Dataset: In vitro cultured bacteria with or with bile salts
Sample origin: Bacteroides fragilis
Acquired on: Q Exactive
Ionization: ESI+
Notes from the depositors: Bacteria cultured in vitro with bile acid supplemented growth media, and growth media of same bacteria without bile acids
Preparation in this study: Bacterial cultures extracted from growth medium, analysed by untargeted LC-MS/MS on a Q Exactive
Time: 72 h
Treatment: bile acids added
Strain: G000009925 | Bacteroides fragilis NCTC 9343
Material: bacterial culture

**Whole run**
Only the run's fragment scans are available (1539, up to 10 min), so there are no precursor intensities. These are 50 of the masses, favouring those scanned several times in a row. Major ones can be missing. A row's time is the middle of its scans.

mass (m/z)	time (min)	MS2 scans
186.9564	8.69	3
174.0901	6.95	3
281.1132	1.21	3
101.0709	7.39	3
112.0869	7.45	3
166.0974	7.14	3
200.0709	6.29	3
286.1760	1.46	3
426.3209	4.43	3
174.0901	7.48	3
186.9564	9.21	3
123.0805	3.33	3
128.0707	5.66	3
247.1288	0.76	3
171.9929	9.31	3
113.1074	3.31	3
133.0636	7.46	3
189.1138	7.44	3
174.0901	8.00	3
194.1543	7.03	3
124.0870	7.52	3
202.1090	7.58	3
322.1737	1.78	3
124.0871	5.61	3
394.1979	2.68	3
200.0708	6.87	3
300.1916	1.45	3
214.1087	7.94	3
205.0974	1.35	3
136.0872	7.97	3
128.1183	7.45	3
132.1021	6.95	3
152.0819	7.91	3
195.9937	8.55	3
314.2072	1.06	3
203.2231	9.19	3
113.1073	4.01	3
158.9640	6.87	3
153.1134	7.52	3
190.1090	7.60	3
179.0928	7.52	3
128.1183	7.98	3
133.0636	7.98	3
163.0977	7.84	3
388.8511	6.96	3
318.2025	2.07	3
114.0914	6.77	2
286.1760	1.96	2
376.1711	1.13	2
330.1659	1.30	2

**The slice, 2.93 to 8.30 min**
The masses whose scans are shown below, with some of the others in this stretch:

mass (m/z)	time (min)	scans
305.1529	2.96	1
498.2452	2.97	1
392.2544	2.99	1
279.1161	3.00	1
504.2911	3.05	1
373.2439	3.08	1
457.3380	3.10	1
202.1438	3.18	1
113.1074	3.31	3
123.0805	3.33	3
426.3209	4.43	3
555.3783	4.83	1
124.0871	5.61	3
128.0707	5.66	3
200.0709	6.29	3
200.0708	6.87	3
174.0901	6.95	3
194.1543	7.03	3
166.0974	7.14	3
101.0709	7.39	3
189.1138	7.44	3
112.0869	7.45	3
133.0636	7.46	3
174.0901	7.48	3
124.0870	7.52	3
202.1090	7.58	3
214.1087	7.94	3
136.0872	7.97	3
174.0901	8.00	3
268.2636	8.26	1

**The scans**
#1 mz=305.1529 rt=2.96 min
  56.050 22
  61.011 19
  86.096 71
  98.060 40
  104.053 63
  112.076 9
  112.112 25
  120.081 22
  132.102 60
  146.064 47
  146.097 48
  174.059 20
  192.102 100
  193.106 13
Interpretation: Tentatively N-acetyl-methionyl-leucine, CSCCC(NC(C)=O)C(=O)NC(CC(C)C)C(=O)O or a related isomer (C13H24N2O4S, [M+H]+). Likely class: Carboxylic acids and derivatives.
Structure candidates for C13H24N2O4S [M+H]+, most likely first:
- 0.30 N-acetyl-methionyl-leucine, CSCCC(NC(C)=O)C(=O)NC(CC(C)C)C(=O)O
- 0.16 N-acetyl-methionyl-isoleucine, CCC(C)C(NC(=O)C(CCSC)NC(C)=O)C(=O)O
- 0.54 other
Assigned peaks:
- m/z 192.102 C11H14NO2+
- m/z 174.059 C7H12NO2S+
- m/z 146.097 C10H12N+
- m/z 146.064 C6H12NOS+
- m/z 132.102 C6H14NO2+
- m/z 120.081 C8H10N+
- m/z 112.112 C7H14N+
- m/z 112.076 C6H10NO+
- m/z 104.053 C4H10NS+
- m/z 98.060 C5H8NO+
- m/z 86.096 C5H12N+
- m/z 61.011 C2H5S+
- m/z 56.050 C3H6N+

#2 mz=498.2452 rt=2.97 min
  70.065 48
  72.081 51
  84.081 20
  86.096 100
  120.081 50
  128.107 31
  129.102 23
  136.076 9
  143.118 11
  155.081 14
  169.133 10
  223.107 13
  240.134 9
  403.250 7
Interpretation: Ion C23H36N3O9+, likely [M+H]+ of C23H35N3O9; structure open. A better scan would help confirm this.
Assigned peaks:
- m/z 240.134 C11H18N3O3+
- m/z 223.107 C11H15N2O3+
- m/z 169.133 C9H17N2O+
- m/z 155.081 C7H11N2O2+
- m/z 143.118 C7H15N2O+
- m/z 136.076 C8H10NO+
- m/z 129.102 C6H13N2O+
- m/z 128.107 C7H14NO+
- m/z 120.081 C8H10N+
- m/z 86.096 C5H12N+
- m/z 84.081 C5H10N+
- m/z 72.081 C4H10N+
- m/z 70.065 C4H8N+

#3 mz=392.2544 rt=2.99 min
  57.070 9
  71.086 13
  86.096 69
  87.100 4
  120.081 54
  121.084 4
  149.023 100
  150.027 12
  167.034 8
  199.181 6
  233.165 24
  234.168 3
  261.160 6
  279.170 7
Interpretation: Tentatively Leu-Leu-Phe, CC(C)CC(N)C(=O)NC(CC(C)C)C(=O)NC(Cc1ccccc1)C(=O)O or a related isomer (C21H33N3O4, [M+H]+). Likely class: Polypeptides.
Structure candidates for C21H33N3O4 [M+H]+, most likely first:
- 0.23 Leu-Leu-Phe, CC(C)CC(N)C(=O)NC(CC(C)C)C(=O)NC(Cc1ccccc1)C(=O)O
- 0.10 Leu-Ile-Phe, CCC(C)C(NC(=O)C(N)CC(C)C)C(=O)NC(Cc1ccccc1)C(=O)O
- 0.06 Ile-Leu-Phe, CCC(C)C(N)C(=O)NC(CC(C)C)C(=O)NC(Cc1ccccc1)C(=O)O
- 0.06 Ile-Ile-Phe, CCC(C)C(N)C(=O)NC(C(=O)NC(Cc1ccccc1)C(=O)O)C(C)CC
- 0.55 other
Assigned peaks:
- m/z 279.170 C15H23N2O3+
- m/z 261.160 C15H21N2O2+
- m/z 233.165 C14H21N2O+
- m/z 199.181 C11H23N2O+
- m/z 167.034 C8H7O4+
- m/z 149.023 C8H5O3+
- m/z 120.081 C8H10N+
- m/z 86.096 C5H12N+
- m/z 71.086 C5H11+
- m/z 57.070 C4H9+

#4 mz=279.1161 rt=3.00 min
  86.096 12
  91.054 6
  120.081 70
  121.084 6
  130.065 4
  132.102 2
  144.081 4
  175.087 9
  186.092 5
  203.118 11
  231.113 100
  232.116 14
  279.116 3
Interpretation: Ion C14H19N2O2S+, likely [M+H]+ of C14H18N2O2S; structure open. Likely class: Carboxylic acids and derivatives.
Structure candidates for C14H18N2O2S [M+H]+, most likely first:
- 0.16 3-benzyl-6-(2-methylsulfanylethyl)piperazine-2,5-dione, CSCCC1NC(=O)C(Cc2ccccc2)NC1=O (in silico)
- 0.84 other
Assigned peaks:
- m/z 279.116 C14H19N2O2S+ (precursor)
- m/z 231.113 C13H15N2O2+ loss of CH4S
- m/z 203.118 C12H15N2O+ loss of C2H4OS
- m/z 186.092 C12H12NO+ loss of C2H7NOS
- m/z 175.087 C10H11N2O+
- m/z 120.081 C8H10N+
- m/z 91.054 C7H7+
- m/z 86.096 C5H12N+

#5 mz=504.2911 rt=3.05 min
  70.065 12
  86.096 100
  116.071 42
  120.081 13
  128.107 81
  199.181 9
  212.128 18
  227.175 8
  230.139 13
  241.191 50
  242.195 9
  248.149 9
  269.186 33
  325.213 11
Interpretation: Ion C23H42N3O9+, likely [M+H]+ of C23H41N3O9; structure open. Likely class: Carboxylic acids and derivatives.
Assigned peaks:
- m/z 325.213 C17H29N2O4+
- m/z 269.186 C14H25N2O3+
- m/z 248.149 C11H22NO5+
- m/z 241.191 C13H25N2O2+
- m/z 230.139 C11H20NO4+
- m/z 227.175 C12H23N2O2+
- m/z 212.128 C11H18NO3+
- m/z 199.181 C11H23N2O+
- m/z 128.107 C7H14NO+
- m/z 120.081 C8H10N+
- m/z 116.071 C5H10NO2+
- m/z 86.096 C5H12N+
- m/z 70.065 C4H8N+

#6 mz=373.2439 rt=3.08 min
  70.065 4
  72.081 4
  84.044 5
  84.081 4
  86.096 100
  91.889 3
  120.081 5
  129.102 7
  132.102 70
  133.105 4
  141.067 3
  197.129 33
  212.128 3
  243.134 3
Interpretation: Ion C17H33N4O5+, likely [M+NH4]+ of C17H29N3O5; structure open. This ion alone may not settle the call.
Assigned peaks:
- m/z 197.129 C10H17N2O2+
- m/z 132.102 C6H14NO2+
- m/z 129.102 C6H13N2O+
- m/z 120.081 C8H10N+
- m/z 86.096 C5H12N+
- m/z 84.044 C4H6NO+

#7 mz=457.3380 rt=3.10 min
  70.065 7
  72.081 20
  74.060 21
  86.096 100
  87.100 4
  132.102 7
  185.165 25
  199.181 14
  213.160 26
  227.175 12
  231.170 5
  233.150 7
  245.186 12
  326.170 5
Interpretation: Ion C23H45N4O5+, likely [M+H]+ of C23H44N4O5; structure open.
Assigned peaks:
- m/z 245.186 C12H25N2O3+
- m/z 233.150 C10H21N2O4+
- m/z 231.170 C11H23N2O3+
- m/z 227.175 C12H23N2O2+
- m/z 213.160 C11H21N2O2+
- m/z 199.181 C11H23N2O+
- m/z 185.165 C10H21N2O+
- m/z 132.102 C6H14NO2+
- m/z 86.096 C5H12N+
- m/z 74.060 C3H8NO+
- m/z 72.081 C4H10N+
- m/z 70.065 C4H8N+

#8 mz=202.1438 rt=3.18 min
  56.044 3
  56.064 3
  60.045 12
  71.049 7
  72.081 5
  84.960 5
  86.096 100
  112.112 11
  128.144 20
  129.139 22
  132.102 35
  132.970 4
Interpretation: Ion C10H20NO3+, likely [M+H]+ of C10H19NO3; structure open. Likely class: Carboxylic acids and derivatives.
Assigned peaks:
- m/z 132.102 C6H14NO2+ loss of C4H6O
- m/z 128.144 C8H18N+ loss of C2H2O3
- m/z 112.112 C7H14N+ loss of C3H6O3
- m/z 86.096 C5H12N+
- m/z 72.081 C4H10N+
- m/z 71.049 C4H7O+
- m/z 60.045 C2H6NO+

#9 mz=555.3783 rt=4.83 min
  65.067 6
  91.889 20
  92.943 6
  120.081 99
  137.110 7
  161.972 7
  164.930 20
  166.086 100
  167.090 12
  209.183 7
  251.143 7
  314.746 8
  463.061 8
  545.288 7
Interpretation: Small ions: 120.081 C8H10N+. Ranked ion formulas (unconfirmed): C33H51N2O5+ 0.10.

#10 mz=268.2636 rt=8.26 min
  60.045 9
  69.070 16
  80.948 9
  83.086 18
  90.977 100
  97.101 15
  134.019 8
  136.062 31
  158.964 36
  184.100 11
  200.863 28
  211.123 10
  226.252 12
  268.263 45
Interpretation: Ion formula probably C17H34NO+. A better scan would help confirm this. Some main peaks are unassigned, so the spectrum may be mixed.

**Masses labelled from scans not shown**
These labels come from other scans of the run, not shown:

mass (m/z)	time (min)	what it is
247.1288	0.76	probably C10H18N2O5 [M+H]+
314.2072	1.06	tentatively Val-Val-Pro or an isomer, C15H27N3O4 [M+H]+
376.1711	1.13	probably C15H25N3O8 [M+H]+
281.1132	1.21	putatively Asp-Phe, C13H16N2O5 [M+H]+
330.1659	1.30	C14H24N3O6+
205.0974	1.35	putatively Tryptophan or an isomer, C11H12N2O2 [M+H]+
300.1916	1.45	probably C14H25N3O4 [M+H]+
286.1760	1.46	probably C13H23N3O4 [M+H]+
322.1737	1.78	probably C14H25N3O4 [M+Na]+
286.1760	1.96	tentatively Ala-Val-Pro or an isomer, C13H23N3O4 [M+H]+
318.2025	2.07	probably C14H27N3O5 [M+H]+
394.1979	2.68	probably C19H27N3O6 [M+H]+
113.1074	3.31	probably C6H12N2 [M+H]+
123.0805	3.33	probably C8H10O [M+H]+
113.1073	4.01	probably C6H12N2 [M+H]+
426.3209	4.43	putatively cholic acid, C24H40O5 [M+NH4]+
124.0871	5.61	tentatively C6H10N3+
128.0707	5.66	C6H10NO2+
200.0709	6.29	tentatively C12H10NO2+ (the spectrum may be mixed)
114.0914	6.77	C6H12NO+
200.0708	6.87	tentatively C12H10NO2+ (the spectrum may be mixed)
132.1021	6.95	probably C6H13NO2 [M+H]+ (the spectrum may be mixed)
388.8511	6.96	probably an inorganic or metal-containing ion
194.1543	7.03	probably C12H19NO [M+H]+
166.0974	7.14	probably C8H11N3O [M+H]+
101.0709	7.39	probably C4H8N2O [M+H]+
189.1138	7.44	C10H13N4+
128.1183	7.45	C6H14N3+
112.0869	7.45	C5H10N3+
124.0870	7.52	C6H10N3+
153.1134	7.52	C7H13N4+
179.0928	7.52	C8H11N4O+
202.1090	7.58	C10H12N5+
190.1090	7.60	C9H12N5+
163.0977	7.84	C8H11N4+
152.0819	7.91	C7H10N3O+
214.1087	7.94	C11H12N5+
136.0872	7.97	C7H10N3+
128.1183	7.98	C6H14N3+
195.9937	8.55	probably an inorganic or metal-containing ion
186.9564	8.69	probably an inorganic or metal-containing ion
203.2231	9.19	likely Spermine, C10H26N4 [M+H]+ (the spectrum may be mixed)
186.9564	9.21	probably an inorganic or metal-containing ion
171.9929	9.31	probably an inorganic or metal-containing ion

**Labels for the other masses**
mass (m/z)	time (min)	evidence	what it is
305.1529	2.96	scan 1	tentatively N-acetyl-methionyl-leucine or an isomer, C13H24N2O4S [M+H]+
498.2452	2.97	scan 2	probably C23H35N3O9 [M+H]+
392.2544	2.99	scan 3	tentatively Leu-Leu-Phe or an isomer, C21H33N3O4 [M+H]+
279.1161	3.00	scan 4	probably C14H18N2O2S [M+H]+
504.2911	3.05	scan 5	probably C23H41N3O9 [M+H]+
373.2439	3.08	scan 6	probably C17H29N3O5 [M+NH4]+
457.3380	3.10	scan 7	probably C23H44N4O5 [M+H]+
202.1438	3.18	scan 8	probably C10H19NO3 [M+H]+
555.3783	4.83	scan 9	unlabelled
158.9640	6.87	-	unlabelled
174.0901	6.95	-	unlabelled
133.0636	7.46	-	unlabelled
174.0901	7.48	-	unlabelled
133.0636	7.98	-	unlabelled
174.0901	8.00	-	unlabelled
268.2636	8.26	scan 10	tentatively C17H34NO+ (the spectrum may be mixed)